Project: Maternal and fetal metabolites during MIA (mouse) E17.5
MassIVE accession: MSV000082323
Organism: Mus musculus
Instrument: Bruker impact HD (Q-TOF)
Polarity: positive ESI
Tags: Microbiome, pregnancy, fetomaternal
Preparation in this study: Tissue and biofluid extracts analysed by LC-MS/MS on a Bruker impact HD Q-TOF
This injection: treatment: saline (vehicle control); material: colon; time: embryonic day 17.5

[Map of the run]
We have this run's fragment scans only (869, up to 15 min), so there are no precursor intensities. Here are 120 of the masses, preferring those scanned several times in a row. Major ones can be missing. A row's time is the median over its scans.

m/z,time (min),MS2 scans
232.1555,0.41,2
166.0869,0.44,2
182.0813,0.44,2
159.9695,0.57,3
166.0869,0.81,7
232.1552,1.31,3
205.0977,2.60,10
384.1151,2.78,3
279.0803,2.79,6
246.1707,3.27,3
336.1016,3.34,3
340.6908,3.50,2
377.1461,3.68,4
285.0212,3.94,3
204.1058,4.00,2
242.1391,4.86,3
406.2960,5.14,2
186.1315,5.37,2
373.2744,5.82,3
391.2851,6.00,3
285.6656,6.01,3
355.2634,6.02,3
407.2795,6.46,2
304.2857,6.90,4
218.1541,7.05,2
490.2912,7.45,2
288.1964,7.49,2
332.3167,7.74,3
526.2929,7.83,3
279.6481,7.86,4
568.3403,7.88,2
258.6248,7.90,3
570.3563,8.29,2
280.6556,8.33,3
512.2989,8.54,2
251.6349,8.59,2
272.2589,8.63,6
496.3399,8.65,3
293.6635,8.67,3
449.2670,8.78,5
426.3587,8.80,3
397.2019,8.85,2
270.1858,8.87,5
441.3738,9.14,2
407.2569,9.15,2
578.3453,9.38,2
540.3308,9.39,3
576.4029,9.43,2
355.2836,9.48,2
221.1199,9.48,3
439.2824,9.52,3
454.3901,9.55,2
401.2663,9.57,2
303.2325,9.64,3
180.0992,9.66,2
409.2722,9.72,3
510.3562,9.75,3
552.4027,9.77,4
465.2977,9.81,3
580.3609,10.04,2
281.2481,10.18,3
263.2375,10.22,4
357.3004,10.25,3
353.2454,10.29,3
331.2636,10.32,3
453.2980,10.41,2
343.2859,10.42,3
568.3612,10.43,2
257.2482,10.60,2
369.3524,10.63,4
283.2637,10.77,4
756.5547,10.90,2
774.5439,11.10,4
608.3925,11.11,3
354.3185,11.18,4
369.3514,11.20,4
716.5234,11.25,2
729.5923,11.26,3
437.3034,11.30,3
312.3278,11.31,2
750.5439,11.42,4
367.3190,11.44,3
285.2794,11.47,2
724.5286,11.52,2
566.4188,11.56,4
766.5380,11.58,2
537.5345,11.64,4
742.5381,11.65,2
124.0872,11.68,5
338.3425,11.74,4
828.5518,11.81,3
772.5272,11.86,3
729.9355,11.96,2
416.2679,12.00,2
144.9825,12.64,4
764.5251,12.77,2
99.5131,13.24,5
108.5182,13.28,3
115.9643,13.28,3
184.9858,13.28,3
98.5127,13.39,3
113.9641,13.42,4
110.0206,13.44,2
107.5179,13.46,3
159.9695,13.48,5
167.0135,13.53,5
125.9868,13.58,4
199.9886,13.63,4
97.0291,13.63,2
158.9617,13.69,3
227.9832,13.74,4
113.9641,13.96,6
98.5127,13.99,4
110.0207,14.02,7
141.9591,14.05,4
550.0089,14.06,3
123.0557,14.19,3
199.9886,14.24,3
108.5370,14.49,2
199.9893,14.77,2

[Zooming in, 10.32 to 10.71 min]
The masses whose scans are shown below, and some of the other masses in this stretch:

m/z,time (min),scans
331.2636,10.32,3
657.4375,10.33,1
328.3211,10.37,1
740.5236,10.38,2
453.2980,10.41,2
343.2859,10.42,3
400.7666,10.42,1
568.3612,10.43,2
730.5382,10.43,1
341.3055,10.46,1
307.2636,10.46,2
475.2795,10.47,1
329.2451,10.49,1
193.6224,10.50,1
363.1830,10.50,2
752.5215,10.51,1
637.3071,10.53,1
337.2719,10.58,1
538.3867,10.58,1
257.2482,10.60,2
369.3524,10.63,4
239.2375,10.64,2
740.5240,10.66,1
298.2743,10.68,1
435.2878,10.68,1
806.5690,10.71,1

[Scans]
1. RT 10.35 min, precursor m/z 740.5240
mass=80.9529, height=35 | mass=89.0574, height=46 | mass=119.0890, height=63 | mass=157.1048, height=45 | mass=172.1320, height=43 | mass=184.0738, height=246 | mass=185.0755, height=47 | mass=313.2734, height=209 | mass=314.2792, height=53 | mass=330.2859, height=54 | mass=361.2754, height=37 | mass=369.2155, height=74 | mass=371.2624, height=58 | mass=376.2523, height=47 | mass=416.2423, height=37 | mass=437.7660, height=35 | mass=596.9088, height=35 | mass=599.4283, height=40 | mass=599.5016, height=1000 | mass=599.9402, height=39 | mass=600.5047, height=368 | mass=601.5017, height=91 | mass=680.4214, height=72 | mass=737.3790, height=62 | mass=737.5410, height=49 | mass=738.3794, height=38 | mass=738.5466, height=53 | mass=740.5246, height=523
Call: Ion formula C41H75NO8P+; adduct and structure open. This scan alone may not settle the call.

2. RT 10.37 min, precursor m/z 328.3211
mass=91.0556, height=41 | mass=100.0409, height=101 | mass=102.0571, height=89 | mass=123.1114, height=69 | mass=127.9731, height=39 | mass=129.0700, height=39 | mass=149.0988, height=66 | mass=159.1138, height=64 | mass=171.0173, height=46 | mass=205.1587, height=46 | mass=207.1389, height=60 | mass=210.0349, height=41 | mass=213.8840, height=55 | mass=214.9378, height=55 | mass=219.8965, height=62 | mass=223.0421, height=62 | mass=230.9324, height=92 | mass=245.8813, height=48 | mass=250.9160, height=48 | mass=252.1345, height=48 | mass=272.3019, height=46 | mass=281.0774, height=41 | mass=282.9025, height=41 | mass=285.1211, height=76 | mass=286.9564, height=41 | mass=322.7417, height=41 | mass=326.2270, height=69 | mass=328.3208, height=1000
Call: Tentative composition C20H42NO2+.

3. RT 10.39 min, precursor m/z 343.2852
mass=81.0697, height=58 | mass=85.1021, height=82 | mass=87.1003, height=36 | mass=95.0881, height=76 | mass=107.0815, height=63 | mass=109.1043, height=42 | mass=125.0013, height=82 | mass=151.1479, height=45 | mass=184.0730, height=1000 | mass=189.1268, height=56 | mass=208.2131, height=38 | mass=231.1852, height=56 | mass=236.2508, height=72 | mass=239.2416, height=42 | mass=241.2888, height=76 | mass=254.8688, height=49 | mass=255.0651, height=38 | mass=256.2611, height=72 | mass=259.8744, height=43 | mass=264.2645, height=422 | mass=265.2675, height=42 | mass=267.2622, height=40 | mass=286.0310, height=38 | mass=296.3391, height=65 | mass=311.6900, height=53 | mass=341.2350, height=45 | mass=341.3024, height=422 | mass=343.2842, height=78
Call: Fragments with one fitting formula: 107.0815 C3H11N2O2+, 85.1021 C6H13+, 81.0697 C6H9+.

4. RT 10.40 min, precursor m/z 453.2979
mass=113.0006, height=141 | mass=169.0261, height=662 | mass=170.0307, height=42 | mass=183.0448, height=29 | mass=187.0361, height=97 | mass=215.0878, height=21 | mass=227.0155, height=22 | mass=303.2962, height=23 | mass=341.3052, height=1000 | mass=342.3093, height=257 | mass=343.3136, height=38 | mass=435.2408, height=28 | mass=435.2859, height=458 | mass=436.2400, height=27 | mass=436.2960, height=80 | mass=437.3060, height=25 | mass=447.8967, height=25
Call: Tentative composition C22H46O7P+. This ion alone may not settle the call. Estimated probability 0.77.
Fragment ions: 113.0006 = CH6O4P+ | 169.0261 = C4H10O5P+ | 341.3052 = C21H41O3+

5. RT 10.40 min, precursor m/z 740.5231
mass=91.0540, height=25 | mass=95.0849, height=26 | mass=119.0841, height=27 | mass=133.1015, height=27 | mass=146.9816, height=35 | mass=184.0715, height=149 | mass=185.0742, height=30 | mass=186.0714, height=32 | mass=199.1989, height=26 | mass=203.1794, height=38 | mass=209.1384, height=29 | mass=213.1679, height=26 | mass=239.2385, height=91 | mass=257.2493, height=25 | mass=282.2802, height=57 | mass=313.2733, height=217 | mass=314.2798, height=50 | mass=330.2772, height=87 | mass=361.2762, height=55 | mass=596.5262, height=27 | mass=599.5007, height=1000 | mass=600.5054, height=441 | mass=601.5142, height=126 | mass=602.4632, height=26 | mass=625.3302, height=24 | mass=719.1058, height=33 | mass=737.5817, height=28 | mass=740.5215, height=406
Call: Ion formula C41H75NO8P+; adduct and structure open.

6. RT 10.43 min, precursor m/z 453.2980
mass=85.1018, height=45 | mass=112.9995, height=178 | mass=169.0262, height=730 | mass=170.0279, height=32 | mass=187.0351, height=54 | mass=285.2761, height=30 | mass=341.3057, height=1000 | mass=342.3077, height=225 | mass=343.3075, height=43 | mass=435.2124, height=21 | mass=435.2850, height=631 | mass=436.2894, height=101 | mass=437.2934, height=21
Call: [M+H]+ of C22H45O7P; a weak lead is CCCCCCCCCCCCCCCCCC(=O)OCC(O)COP(=O)(O)OC or something close to it. Estimated probability 0.52. Likely class: Glycerophospholipids.
Ranked candidates for C22H45O7P [M+H]+: CCCCCCCCCCCCCCCCCC(=O)OCC(O)COP(=O)(O)OC (37%) | CCCCCCCCCCCCCCCCCC(=O)OC(CO)COP(=O)(O)OC (in silico) (3%) | not listed (60%)
Fragment ions: 85.1018 = C6H13+ | 112.9995 = CH6O4P+ | 169.0262 = C4H10O5P+ | 341.3057 = C21H41O3+

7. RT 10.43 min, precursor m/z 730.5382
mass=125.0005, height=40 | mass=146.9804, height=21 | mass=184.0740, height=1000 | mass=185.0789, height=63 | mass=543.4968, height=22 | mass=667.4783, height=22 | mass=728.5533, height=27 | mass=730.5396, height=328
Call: Ion formula C40H77NO8P+; adduct and structure open. Estimated probability 1.00.
Fragment ions: 184.0740 = C5H15NO4P+ | 730.5396 = C40H77NO8P+ precursor

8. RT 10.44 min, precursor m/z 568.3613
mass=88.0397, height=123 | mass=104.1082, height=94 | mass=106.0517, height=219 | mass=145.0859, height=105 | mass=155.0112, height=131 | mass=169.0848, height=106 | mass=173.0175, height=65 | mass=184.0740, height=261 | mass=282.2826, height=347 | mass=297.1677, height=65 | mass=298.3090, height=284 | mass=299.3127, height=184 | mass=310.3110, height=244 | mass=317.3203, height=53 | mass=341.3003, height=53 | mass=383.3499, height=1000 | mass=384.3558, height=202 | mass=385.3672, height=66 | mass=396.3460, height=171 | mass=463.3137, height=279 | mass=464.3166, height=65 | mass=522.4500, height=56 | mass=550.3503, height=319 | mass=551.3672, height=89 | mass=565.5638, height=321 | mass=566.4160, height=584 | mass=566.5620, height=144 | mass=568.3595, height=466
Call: Precursor loses H2O to 550.3503. Fragments with one fitting formula: 88.0397 C3H6NO2+.

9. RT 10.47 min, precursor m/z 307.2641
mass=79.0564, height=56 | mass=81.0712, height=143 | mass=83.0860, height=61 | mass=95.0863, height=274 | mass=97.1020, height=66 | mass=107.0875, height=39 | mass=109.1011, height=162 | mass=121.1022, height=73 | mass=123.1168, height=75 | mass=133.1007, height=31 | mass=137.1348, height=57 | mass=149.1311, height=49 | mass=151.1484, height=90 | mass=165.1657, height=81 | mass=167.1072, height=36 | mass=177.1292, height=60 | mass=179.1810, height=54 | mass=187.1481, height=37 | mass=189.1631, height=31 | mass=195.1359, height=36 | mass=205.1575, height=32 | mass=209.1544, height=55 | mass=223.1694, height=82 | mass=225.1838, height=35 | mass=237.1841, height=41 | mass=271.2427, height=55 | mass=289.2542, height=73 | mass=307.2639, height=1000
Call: C20H35O2+; most likely C20H34O2 as [M+H]+. No structure assigned. Estimated probability 0.80.
Fragment ions: 83.0860 = C6H11+ | 95.0863 = C7H11+ | 97.1020 = C7H13+ | 109.1011 = C8H13+ | 121.1022 = C9H13+ | 123.1168 = C9H15+ | 151.1484 = C11H19+ | 167.1072 = C10H15O2+ | 179.1810 = C13H23+ | 209.1544 = C13H21O2+ (loss of C7H14) | 223.1694 = C14H23O2+ (loss of C6H12) | 271.2427 = C20H31+ (loss of 2 H2O) | 289.2542 = C20H33O+ (loss of H2O) | 307.2639 = C20H35O2+ precursor

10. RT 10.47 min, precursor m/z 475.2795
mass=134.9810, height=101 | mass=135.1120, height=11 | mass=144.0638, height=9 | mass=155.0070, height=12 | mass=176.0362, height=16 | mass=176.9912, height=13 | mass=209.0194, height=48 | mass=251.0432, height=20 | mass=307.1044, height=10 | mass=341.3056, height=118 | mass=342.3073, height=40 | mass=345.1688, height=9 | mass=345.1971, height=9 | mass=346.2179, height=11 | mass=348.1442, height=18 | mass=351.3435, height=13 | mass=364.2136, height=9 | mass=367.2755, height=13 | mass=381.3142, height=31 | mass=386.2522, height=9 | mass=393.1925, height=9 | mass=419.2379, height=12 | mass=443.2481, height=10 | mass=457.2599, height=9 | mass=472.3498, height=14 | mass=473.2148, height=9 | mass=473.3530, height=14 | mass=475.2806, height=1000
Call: Elutes with scan 6, and together they fit one molecule, C22H45O7P, as [M+H]+ there and [M+Na]+ here. Likely the lipid LPA 19:0 (C22H45O7P, [M+Na]+). Estimated probability 0.76.
Fragment ions: 209.0194 = C4H11NaO6P+ | 341.3056 = C21H41O3+ | 475.2806 = C22H45NaO7P+ precursor

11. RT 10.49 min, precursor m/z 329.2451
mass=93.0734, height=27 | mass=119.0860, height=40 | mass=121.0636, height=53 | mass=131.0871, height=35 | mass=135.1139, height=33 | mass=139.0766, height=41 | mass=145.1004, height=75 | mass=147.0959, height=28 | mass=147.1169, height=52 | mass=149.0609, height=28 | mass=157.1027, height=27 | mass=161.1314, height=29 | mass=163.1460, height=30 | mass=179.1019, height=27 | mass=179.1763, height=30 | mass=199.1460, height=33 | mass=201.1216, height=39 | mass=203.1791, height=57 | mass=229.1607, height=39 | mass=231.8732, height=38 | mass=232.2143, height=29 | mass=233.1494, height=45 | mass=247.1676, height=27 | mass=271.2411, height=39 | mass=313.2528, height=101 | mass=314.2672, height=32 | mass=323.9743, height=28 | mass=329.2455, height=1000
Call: Appears at about the same time as scan 9, and together they fit one molecule, C20H34O2, as [M+H]+ there and [M+Na]+ here. The ion is then C20H34NaO2+.

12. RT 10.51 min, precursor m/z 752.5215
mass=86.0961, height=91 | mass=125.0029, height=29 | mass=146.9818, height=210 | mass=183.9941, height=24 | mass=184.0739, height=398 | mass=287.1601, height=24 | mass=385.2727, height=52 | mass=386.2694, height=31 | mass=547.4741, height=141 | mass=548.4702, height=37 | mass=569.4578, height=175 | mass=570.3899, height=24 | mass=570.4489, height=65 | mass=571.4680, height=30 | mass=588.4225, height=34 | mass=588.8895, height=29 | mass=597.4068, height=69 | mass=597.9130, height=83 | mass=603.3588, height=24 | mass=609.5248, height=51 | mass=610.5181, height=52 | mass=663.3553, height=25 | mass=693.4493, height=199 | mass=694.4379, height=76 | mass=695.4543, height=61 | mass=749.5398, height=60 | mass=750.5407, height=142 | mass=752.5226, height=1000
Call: Ion formula C40H76NNaO8P+; adduct and structure open. This ion alone may not settle the call. Estimated probability 0.90.
Fragment ions: 86.0961 = C5H12N+ | 146.9818 = C2H5NaO4P+ | 548.4702 = C34H62NO4+ | 570.3899 = C29H58NNaO6P+ | 597.4068 = C37H58O4P+ | 693.4493 = C37H67NaO8P+ (loss of C3H9N) | 752.5226 = C40H76NNaO8P+ precursor

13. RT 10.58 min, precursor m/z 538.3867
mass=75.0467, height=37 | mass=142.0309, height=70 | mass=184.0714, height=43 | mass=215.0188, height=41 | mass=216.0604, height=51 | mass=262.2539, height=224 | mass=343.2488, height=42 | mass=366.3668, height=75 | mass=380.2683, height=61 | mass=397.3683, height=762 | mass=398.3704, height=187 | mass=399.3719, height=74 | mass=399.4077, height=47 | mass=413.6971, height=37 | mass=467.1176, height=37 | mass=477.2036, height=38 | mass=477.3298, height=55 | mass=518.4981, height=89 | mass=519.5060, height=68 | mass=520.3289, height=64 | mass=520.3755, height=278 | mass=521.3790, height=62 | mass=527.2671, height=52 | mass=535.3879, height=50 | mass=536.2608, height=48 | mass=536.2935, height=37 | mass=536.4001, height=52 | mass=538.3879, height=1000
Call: Tentative composition C27H57NO7P+. Estimated probability 0.85. Likely class: Glycerophospholipids.
Fragment ions: 262.2539 = C18H32N+ | 397.3683 = C25H49O3+ | 538.3879 = C27H57NO7P+ precursor

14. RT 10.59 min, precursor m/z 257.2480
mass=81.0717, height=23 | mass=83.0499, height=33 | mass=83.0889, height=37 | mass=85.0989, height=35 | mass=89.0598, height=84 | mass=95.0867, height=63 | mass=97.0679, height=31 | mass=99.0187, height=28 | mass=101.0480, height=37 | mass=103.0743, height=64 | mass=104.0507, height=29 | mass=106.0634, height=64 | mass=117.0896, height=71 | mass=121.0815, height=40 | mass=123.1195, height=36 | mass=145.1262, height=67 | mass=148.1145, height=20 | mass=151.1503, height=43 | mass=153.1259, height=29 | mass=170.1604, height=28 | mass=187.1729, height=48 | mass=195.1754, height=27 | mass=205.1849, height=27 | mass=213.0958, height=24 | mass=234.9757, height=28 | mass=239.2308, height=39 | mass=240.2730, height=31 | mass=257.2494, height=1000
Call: C16H33O2+; most likely C16H32O2 as [M+H]+. No structure assigned.

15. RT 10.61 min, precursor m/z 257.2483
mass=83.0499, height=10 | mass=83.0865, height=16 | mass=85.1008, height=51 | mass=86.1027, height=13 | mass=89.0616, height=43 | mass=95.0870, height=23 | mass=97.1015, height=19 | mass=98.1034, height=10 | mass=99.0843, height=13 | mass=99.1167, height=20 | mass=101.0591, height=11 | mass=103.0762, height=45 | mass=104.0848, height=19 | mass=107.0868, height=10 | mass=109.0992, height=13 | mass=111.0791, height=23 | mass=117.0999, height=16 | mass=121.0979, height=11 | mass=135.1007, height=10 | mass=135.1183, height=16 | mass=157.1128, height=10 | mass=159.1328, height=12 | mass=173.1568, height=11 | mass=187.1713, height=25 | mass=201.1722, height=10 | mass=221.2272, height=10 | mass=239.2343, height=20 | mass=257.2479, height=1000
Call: Ion formula C16H33O2+; adduct and structure open.

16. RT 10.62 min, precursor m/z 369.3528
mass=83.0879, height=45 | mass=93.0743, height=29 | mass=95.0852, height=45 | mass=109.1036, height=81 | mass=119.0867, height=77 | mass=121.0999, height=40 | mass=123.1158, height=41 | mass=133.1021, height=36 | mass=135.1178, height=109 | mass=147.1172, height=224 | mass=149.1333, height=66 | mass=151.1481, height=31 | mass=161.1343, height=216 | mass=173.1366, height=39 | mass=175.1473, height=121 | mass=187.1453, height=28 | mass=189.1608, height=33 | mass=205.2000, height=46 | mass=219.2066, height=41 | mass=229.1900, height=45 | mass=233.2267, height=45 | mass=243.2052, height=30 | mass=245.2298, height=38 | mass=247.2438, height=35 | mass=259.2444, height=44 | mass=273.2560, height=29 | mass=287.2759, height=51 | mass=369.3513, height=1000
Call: Ion formula C27H45+; adduct and structure open. This scan alone may not settle the call.

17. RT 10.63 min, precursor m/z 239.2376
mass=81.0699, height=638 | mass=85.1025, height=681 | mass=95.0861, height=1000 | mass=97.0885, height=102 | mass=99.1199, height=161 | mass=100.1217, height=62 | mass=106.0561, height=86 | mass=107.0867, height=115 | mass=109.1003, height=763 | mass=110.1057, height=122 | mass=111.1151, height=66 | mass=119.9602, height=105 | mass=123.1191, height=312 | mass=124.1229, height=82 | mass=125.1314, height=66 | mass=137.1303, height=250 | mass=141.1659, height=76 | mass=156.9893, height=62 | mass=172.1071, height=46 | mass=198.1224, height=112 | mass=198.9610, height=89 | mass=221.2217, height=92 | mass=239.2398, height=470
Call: Appears at about the same time as scan 14, and together they fit one molecule, C16H32O2, as [M+H]+ there and [M+H-H2O]+ here. The ion is then C16H31O+.

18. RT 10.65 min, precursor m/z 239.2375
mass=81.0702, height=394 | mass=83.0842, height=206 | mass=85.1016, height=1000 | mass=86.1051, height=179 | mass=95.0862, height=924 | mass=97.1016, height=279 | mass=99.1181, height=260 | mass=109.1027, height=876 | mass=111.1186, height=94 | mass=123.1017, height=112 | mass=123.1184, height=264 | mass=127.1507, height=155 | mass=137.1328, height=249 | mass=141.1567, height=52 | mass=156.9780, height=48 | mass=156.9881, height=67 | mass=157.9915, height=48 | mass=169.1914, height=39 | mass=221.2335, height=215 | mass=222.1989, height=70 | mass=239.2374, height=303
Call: Comes out with scan 14, and together they fit one molecule, C16H32O2, as [M+H]+ there and [M+H-H2O]+ here. So this ion is probably C16H31O+.
Fragment ions: 81.0702 = C6H9+ | 85.1016 = C6H13+ | 95.0862 = C7H11+ | 97.1016 = C7H13+ | 99.1181 = C7H15+ | 137.1328 = C10H17+ | 239.2374 = C16H31O+ precursor

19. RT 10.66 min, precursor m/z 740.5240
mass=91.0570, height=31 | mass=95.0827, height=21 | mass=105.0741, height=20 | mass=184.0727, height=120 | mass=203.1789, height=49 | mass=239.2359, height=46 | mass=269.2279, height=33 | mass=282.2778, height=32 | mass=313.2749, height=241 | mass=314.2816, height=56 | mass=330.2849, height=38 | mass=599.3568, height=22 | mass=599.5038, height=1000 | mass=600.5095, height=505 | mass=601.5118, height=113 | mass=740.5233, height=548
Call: Ion formula C41H75NO8P+; adduct and structure open. Estimated probability 0.97. Likely class: Glycerophospholipids. This scan alone may not settle the call.
Fragment ions: 313.2749 = C19H37O3+ | 599.5038 = C39H67O4+ | 740.5233 = C41H75NO8P+ precursor

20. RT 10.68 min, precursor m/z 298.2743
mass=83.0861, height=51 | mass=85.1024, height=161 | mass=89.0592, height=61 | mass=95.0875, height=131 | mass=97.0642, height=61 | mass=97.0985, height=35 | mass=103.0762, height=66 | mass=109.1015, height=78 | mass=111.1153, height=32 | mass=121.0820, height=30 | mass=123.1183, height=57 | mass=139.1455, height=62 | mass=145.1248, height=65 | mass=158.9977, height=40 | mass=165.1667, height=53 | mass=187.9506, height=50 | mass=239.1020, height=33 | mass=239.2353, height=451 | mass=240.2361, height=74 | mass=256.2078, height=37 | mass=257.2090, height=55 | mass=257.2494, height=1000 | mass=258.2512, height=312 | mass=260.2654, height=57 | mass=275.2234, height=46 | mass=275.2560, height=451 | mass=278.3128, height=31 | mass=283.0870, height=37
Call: Ion formula C18H36NO2+; adduct and structure open. This scan alone may not settle the call.

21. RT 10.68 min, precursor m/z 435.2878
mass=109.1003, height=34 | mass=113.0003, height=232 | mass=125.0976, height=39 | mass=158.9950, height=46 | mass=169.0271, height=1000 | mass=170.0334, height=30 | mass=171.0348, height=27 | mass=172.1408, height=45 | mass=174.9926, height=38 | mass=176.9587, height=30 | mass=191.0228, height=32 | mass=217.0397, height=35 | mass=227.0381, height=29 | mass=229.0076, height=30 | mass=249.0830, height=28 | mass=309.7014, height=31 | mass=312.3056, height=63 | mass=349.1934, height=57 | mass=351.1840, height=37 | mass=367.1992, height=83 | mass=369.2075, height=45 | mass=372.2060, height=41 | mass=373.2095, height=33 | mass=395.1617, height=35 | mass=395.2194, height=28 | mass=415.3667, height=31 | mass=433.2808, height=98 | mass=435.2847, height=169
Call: C22H44O6P+; most likely C22H43O6P as [M+H]+. No structure assigned. This scan alone may not settle the call. Estimated probability 0.87.
Ranked candidates for C22H43O6P [M+H]+: CCCCCCCCC=CCCCCCCC=COCC(O)COP(=O)(O)OC (in silico) (12%) | not listed (88%)
Fragment ions: 113.0003 = CH6O4P+ | 169.0271 = C4H10O5P+

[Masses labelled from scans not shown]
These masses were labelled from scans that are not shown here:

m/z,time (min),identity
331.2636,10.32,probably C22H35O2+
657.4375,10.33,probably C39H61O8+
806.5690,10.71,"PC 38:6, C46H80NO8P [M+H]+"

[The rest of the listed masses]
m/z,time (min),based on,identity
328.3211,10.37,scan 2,tentatively C20H42NO2+
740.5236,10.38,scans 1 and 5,probably C41H75NO8P+
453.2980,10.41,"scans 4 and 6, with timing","tentatively CCCCCCCCCCCCCCCCCC(=O)OCC(O)COP(=O)(O)OC or an isomer, C22H45O7P [M+H]+, though it may just be [M+H]+ of the molecule that gives 475.2795 (likely LPA 19:0)"
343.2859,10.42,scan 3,no label
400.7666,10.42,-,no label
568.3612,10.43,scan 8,no label
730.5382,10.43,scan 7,C40H77NO8P+
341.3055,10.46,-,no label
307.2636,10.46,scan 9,probably C20H34O2 [M+H]+
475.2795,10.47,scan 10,"likely LPA 19:0, C22H45O7P [M+Na]+"
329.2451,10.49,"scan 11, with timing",probably [M+Na]+ of the molecule that gives 307.2636 (C20H34O2)
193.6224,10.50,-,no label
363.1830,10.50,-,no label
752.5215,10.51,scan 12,probably C40H76NNaO8P+
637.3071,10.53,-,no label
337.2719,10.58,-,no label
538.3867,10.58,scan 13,tentatively C27H57NO7P+
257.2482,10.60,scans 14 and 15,probably C16H32O2 [M+H]+
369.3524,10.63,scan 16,probably C27H45+
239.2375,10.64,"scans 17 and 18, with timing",probably [M+H-H2O]+ of the molecule that gives 257.2482 (C16H32O2)
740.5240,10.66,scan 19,probably C41H75NO8P+
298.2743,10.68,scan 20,probably C18H36NO2+
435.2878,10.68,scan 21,probably C22H43O6P [M+H]+

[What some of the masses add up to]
- At 10.46 min, 2 masses probably come from one molecule, C20H34O2: 307.2636 [M+H]+ and 329.2451 [M+Na]+.
- At 10.60 min, 2 masses probably come from one molecule, C16H32O2: 257.2482 [M+H]+ and 239.2375 [M+H-H2O]+.